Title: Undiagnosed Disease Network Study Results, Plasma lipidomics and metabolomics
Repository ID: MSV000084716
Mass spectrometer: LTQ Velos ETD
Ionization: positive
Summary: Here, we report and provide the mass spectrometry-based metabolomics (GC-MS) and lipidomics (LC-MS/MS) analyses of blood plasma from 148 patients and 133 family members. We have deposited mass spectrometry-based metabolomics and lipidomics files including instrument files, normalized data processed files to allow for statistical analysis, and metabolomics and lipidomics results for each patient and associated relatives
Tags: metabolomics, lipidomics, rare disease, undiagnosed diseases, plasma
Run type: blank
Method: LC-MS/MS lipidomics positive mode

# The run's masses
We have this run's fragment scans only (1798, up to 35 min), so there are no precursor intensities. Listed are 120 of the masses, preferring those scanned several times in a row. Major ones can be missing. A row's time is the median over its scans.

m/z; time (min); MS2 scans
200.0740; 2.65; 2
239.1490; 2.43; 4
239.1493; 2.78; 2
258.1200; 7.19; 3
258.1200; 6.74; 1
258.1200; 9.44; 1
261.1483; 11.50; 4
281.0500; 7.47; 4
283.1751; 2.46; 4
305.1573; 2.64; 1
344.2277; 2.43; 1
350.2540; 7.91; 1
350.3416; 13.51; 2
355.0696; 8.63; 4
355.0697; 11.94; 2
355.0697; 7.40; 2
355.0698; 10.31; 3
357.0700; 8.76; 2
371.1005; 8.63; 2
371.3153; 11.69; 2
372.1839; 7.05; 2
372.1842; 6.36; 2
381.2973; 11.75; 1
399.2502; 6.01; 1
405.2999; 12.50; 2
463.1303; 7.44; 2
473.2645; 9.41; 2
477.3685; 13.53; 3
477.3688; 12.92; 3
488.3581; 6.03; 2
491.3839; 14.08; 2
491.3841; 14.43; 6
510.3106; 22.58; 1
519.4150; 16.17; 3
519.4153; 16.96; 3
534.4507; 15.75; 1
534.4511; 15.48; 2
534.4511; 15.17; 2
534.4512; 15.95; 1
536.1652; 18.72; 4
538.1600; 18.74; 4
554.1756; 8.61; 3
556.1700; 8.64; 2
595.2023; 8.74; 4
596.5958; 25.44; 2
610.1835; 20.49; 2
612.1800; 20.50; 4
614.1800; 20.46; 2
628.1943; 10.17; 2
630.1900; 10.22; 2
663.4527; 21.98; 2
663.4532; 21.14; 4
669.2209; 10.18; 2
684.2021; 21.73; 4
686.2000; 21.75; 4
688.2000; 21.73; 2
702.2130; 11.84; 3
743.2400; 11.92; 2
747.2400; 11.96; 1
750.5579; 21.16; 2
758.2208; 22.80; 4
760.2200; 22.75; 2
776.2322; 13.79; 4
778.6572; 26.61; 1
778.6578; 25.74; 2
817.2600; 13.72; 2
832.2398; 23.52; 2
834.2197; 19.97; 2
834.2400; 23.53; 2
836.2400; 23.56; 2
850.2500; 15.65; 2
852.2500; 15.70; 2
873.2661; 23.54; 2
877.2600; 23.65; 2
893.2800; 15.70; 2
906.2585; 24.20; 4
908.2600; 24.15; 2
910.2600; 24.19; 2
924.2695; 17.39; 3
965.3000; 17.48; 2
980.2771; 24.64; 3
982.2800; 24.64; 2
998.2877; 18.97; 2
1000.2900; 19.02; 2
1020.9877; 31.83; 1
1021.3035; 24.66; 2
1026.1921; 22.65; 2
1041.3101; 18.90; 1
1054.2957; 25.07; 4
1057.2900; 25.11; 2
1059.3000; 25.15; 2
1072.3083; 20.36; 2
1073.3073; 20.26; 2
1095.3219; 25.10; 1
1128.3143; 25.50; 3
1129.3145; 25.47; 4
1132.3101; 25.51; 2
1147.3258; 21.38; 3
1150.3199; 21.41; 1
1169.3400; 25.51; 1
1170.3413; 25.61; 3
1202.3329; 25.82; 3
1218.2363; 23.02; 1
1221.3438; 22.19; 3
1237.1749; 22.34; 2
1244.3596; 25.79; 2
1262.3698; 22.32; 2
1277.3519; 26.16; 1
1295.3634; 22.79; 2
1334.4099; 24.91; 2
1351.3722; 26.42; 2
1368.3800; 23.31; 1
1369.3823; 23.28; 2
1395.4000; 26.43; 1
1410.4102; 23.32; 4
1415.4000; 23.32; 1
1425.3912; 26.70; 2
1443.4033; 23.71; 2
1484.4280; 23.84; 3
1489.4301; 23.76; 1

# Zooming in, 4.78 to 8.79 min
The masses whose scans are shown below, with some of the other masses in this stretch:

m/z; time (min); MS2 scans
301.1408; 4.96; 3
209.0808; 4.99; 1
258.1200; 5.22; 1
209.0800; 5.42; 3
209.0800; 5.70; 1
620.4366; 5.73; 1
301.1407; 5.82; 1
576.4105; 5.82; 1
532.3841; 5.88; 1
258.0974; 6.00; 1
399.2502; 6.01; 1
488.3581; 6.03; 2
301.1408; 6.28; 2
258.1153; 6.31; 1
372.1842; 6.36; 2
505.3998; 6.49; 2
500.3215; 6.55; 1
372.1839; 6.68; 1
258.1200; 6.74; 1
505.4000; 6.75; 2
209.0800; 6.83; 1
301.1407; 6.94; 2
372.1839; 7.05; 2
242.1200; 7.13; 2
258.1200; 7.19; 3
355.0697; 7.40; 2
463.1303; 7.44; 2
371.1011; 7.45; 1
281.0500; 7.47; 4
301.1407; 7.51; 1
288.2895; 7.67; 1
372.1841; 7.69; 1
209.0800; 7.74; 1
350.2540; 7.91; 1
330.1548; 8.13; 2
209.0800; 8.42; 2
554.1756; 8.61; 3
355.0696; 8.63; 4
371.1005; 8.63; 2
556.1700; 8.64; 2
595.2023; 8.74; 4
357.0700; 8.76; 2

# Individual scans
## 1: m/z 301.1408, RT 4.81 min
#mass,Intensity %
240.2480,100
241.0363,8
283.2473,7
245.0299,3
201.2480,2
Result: Ion formula C16H22NaO4+; adduct and structure open. Another ion of the same compound would help confirm this.

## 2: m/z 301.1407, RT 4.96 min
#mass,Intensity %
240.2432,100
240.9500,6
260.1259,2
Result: Ion formula C16H22NaO4+; adduct and structure open. Another ion of the same compound would help confirm this.

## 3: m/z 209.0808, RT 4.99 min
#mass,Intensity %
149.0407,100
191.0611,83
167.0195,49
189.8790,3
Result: Likely calcium adduct ion: CaC5H17N2O4+. A better scan would help confirm this. (p = 0.70)

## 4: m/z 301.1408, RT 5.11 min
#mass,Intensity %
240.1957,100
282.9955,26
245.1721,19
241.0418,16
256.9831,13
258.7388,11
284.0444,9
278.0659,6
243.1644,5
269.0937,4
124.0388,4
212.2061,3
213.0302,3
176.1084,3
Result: Ion formula C16H22NaO4+; adduct and structure open. Another ion of the same compound would help confirm this.

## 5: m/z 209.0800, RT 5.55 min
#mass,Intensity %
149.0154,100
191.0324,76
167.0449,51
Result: Tentative composition C11H13O4+. A better scan would help confirm this. Much of the strong signal is not assigned to this ion.

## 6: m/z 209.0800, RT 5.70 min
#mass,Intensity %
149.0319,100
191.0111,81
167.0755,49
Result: Tentative composition C11H13O4+. A better scan would help confirm this. Much of the strong signal is not assigned to this ion.

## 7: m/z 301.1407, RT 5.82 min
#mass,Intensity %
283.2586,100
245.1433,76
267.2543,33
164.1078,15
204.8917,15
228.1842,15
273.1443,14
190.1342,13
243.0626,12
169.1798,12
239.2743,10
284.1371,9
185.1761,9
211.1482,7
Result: Tentative composition C16H22NaO4+. A better scan would help confirm this.

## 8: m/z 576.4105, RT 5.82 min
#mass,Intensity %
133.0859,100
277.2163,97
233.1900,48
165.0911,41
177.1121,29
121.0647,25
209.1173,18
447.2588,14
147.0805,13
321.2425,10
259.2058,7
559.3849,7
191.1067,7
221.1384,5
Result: Tentatively Anapoe-X-114, CC(C)(C)CC(C)(C)c1ccc(OCCOCCOCCOCCOCCOCCOCCOCCO)cc1 (C30H54O9, [M+NH4]+). (p = 0.61). Class: Benzene and substituted derivatives.
Assigned peaks:
- 559.3849 C30H55O9+ loss of NH3
- 447.2588 C22H39O9+ loss of C8H19N
- 277.2163 C18H29O2+
- 259.2058 C18H27O+
- 233.1900 C16H25O+
- 221.1384 C10H21O5+
- 209.1173 C12H17O3+
- 191.1067 C12H15O2+
- 177.1121 C8H17O4+
- 165.0911 C10H13O2+
- 147.0805 C10H11O+
- 133.0859 C6H13O3+
- 121.0647 C8H9O+
Candidates for C30H54O9 [M+NH4]+, with the chance of each:
- 0.61 Anapoe-X-114, CC(C)(C)CC(C)(C)c1ccc(OCCOCCOCCOCCOCCOCCOCCOCCO)cc1
- 0.39 none of these

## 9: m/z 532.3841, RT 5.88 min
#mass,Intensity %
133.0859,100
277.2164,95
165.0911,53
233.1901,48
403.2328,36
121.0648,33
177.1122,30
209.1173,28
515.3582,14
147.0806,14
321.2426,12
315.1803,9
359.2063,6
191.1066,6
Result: [M+NH4]+ of C28H50O8, probably CC(C)(C)CC(C)(C)c1ccc(OCCOCCOCCOCCOCCOCCOCCO)cc1. (p = 0.74). Class: Benzene and substituted derivatives.
Assigned peaks:
- 515.3582 C28H51O8+ loss of NH3
- 403.2328 C20H35O8+ (*c1ccc(OCCOCCOCCOCCOCCOCCOCCO)cc1)
- 359.2063 C18H31O7+ loss of C10H23NO
- 315.1803 C16H27O6+
- 277.2164 C18H29O2+ (*CCOCCOc1ccc(C(C)(C)CC(C)(C)C)cc1)
- 233.1901 C16H25O+ (*CCOc1ccc(C(C)(C)CC(C)(C)C)cc1)
- 209.1173 C12H17O3+
- 191.1066 C12H15O2+
- 165.0911 C10H13O2+
- 147.0806 C10H11O+
- 121.0648 C8H9O+
Candidates for C28H50O8 [M+NH4]+, with the chance of each:
- 0.74 CC(C)(C)CC(C)(C)c1ccc(OCCOCCOCCOCCOCCOCCOCCO)cc1
- 0.26 none of these

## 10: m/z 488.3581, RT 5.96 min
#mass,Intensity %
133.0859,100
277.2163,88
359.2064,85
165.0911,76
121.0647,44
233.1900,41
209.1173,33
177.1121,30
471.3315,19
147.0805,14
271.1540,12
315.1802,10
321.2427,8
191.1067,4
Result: [M+NH4]+ of C26H46O7, probably CC(C)(C)CC(C)(C)c1ccc(OCCOCCOCCOCCOCCOCCO)cc1. (p = 0.73). Class: Benzene and substituted derivatives.
Assigned peaks:
- 471.3315 C26H47O7+ loss of NH3
- 359.2064 C18H31O7+ (*c1ccc(OCCOCCOCCOCCOCCOCCO)cc1)
- 315.1802 C16H27O6+ loss of C10H23NO
- 271.1540 C14H23O5+
- 233.1900 C16H25O+ (*CCOc1ccc(C(C)(C)CC(C)(C)C)cc1)
- 209.1173 C12H17O3+
- 191.1067 C12H15O2+
- 165.0911 C10H13O2+
- 147.0805 C10H11O+
- 121.0647 C8H9O+
Candidates for C26H46O7 [M+NH4]+, with the chance of each:
- 0.73 CC(C)(C)CC(C)(C)c1ccc(OCCOCCOCCOCCOCCOCCO)cc1
- 0.27 none of these

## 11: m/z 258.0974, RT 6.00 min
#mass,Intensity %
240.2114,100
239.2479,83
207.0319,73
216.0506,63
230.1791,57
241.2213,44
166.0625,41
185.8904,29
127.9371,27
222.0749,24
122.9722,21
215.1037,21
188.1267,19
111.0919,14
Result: Mass differences fit C3H6 to 216.0506. Fragments with one fitting formula: 111.0919 C6H11N2+.

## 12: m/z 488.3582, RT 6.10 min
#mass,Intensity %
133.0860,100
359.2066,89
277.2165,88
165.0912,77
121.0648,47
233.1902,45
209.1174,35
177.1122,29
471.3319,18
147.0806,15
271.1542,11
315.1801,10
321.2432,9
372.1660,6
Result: [M+NH4]+ of C26H46O7, probably CC(C)(C)CC(C)(C)c1ccc(OCCOCCOCCOCCOCCOCCO)cc1. (p = 0.73). Class: Benzene and substituted derivatives.
Assigned peaks:
- 471.3319 C26H47O7+ loss of NH3
- 359.2066 C18H31O7+ (*c1ccc(OCCOCCOCCOCCOCCOCCO)cc1)
- 315.1801 C16H27O6+ loss of C10H23NO
- 271.1542 C14H23O5+
- 233.1902 C16H25O+ (*CCOc1ccc(C(C)(C)CC(C)(C)C)cc1)
- 209.1174 C12H17O3+
- 165.0912 C10H13O2+
- 147.0806 C10H11O+
- 121.0648 C8H9O+
Candidates for C26H46O7 [M+NH4]+, with the chance of each:
- 0.73 CC(C)(C)CC(C)(C)c1ccc(OCCOCCOCCOCCOCCOCCO)cc1
- 0.27 none of these

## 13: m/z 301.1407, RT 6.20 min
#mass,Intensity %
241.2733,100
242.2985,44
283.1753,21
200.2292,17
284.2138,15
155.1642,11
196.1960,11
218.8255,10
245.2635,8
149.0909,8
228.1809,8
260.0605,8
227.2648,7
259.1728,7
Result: Ion formula C16H22NaO4+; adduct and structure open. Another ion of the same compound would help confirm this.

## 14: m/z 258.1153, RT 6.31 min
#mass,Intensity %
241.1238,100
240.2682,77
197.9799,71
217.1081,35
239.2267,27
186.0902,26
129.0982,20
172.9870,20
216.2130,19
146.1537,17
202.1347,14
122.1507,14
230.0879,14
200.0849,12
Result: Unassigned.

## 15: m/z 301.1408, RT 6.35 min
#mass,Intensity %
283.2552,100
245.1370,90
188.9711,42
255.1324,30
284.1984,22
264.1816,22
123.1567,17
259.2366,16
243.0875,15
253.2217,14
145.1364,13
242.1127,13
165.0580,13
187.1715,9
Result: Ion formula C16H22NaO4+; adduct and structure open. Another ion of the same compound would help confirm this.

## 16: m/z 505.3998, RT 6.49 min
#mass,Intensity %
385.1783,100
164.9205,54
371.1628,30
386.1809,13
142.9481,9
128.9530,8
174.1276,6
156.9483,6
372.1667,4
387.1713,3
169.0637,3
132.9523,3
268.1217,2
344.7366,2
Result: Tentative composition C30H53N2O4+. A better scan would help confirm this. Much of the strong signal is not assigned to this ion.

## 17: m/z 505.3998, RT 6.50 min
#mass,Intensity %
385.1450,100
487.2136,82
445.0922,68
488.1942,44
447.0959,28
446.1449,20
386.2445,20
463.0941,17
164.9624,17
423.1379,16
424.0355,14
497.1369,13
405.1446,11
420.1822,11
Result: Tentative composition C30H53N2O4+. A better scan would help confirm this. Much of the strong signal is not assigned to this ion.

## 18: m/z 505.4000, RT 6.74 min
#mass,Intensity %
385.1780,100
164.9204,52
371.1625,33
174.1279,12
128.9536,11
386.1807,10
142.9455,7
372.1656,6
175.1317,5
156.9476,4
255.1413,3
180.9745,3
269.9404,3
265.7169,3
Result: Tentative composition C30H53N2O4+. A better scan would help confirm this. Much of the strong signal is not assigned to this ion.

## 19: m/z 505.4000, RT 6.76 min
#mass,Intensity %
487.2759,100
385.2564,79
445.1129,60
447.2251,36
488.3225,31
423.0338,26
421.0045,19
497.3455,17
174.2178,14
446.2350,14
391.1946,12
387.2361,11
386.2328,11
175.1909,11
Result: Tentative composition C30H53N2O4+. A better scan would help confirm this. Much of the strong signal is not assigned to this ion.

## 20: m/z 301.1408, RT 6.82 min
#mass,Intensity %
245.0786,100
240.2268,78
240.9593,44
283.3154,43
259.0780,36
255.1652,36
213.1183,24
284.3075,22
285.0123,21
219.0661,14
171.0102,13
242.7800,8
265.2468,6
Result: Tentative composition C16H22NaO4+.

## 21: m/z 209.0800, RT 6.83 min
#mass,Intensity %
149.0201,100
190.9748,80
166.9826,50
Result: Likely calcium adduct ion: CaC5H17N2O4+. A better scan would help confirm this. (p = 0.55)

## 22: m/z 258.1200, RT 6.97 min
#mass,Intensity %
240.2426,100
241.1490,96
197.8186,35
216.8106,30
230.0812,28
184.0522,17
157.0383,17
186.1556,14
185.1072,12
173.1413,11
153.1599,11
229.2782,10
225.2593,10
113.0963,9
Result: Unassigned.

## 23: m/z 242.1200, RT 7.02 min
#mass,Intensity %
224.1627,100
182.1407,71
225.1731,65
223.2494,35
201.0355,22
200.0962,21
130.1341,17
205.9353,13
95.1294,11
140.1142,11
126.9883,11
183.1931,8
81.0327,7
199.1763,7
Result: Tentative composition C12H20NO2S+. A better scan would help confirm this. Much of the strong signal is not assigned to this ion.

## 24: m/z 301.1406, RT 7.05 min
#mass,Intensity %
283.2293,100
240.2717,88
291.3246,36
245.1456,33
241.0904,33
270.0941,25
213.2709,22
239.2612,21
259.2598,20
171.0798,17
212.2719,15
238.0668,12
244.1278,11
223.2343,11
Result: Ion formula C16H22NaO4+; adduct and structure open. Another ion of the same compound would help confirm this.

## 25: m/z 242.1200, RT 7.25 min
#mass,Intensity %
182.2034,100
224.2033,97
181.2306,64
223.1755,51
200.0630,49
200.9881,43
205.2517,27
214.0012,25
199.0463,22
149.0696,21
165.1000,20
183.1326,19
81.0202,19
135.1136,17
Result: Tentative composition C12H20NO2S+. A better scan would help confirm this. Much of the strong signal is not assigned to this ion.

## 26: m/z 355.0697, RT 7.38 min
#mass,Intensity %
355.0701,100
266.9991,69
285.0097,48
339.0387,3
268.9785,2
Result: Likely siloxane background ion. (p = 0.95)

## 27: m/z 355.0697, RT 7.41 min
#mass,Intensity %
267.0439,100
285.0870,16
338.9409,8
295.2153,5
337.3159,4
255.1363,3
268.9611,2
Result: Likely siloxane background ion. A better scan would help confirm this. (p = 0.93)

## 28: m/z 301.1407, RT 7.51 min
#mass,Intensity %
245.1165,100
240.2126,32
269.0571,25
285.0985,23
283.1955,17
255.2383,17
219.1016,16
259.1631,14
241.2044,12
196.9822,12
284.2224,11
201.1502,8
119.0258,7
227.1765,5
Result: Ion formula C16H22NaO4+; adduct and structure open. Another ion of the same compound would help confirm this.

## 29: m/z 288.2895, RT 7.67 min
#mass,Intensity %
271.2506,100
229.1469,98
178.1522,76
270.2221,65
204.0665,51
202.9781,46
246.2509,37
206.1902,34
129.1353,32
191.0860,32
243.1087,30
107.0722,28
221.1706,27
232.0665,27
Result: Tentative composition C17H38NO2+.

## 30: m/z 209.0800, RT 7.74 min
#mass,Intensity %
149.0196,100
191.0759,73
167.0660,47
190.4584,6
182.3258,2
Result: C11H13O4+; most likely C11H12O4 as [M+H]+. No structure assigned. Much of the strong signal is not assigned to this ion.

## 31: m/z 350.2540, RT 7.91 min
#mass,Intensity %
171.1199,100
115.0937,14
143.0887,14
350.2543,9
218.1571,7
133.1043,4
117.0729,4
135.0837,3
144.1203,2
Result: Formula candidates: C18H40NOS2+ 0.10.

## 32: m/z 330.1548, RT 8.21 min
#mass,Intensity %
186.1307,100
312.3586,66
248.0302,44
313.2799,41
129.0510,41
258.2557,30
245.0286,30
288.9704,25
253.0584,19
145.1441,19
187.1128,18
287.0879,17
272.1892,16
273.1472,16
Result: Fragments with one fitting formula: 145.1441 C6H17N4+.

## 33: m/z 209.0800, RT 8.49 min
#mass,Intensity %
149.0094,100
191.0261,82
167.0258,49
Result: Tentative composition C11H13O4+. A better scan would help confirm this. Much of the strong signal is not assigned to this ion.

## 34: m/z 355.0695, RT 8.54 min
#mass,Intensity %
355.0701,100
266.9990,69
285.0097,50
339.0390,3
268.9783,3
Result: Likely siloxane background ion. (p = 0.95)

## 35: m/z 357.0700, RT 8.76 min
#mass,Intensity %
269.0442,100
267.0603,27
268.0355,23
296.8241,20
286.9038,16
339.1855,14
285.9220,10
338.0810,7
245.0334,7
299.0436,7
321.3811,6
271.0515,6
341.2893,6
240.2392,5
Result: Formula candidates: C17H13N2O7+ 0.08.

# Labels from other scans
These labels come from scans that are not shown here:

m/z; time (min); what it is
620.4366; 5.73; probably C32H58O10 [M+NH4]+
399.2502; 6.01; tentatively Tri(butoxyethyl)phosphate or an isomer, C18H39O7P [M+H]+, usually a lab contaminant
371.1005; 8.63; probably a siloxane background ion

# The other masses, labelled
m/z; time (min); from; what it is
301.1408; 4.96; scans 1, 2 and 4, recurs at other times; probably C16H22NaO4+ (perhaps background, or a peak's tail)
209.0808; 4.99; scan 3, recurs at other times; probably a calcium adduct ion (perhaps background, or a peak's tail)
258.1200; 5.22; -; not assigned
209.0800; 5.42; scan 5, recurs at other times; tentatively C11H13O4+ (the spectrum may be mixed) (perhaps background, or a peak's tail)
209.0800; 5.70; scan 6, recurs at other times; tentatively C11H13O4+ (the spectrum may be mixed) (perhaps background, or a peak's tail)
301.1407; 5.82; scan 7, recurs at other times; tentatively C16H22NaO4+ (perhaps background, or a peak's tail)
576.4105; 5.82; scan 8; tentatively Anapoe-X-114, C30H54O9 [M+NH4]+, usually a lab contaminant
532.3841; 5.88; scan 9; likely CC(C)(C)CC(C)(C)c1ccc(OCCOCCOCCOCCOCCOCCOCCO)cc1, C28H50O8 [M+NH4]+, usually a lab contaminant
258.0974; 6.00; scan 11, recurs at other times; not assigned (perhaps background, or a peak's tail)
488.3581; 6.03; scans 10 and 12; likely CC(C)(C)CC(C)(C)c1ccc(OCCOCCOCCOCCOCCOCCO)cc1, C26H46O7 [M+NH4]+, usually a lab contaminant
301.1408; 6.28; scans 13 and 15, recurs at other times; probably C16H22NaO4+ (perhaps background, or a peak's tail)
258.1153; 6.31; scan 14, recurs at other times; not assigned (perhaps background, or a peak's tail)
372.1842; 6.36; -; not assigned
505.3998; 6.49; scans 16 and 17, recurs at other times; tentatively C30H53N2O4+ (the spectrum may be mixed) (perhaps background, or a peak's tail)
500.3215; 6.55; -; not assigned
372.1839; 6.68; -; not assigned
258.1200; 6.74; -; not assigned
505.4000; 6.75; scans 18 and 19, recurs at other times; tentatively C30H53N2O4+ (the spectrum may be mixed) (perhaps background, or a peak's tail)
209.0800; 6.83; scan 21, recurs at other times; probably a calcium adduct ion (perhaps background, or a peak's tail)
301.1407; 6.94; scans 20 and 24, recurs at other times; tentatively C16H22NaO4+ (perhaps background, or a peak's tail)
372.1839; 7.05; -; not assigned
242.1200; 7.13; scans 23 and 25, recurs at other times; tentatively C12H20NO2S+ (the spectrum may be mixed) (perhaps background, or a peak's tail)
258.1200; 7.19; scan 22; not assigned
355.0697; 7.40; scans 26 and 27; probably a siloxane background ion
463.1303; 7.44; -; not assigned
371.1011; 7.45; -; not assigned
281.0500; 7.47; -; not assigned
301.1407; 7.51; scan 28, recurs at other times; probably C16H22NaO4+ (perhaps background, or a peak's tail)
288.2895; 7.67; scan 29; tentatively C17H38NO2+
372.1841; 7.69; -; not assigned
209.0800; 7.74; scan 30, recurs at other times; probably C11H12O4 [M+H]+ (the spectrum may be mixed) (perhaps background, or a peak's tail)
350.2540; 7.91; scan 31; not assigned
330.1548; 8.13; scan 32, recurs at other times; not assigned (perhaps background, or a peak's tail)
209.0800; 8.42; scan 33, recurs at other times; tentatively C11H13O4+ (the spectrum may be mixed) (perhaps background, or a peak's tail)
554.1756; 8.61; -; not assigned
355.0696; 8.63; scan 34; probably a siloxane background ion
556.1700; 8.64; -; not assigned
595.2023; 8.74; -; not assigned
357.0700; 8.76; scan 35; not assigned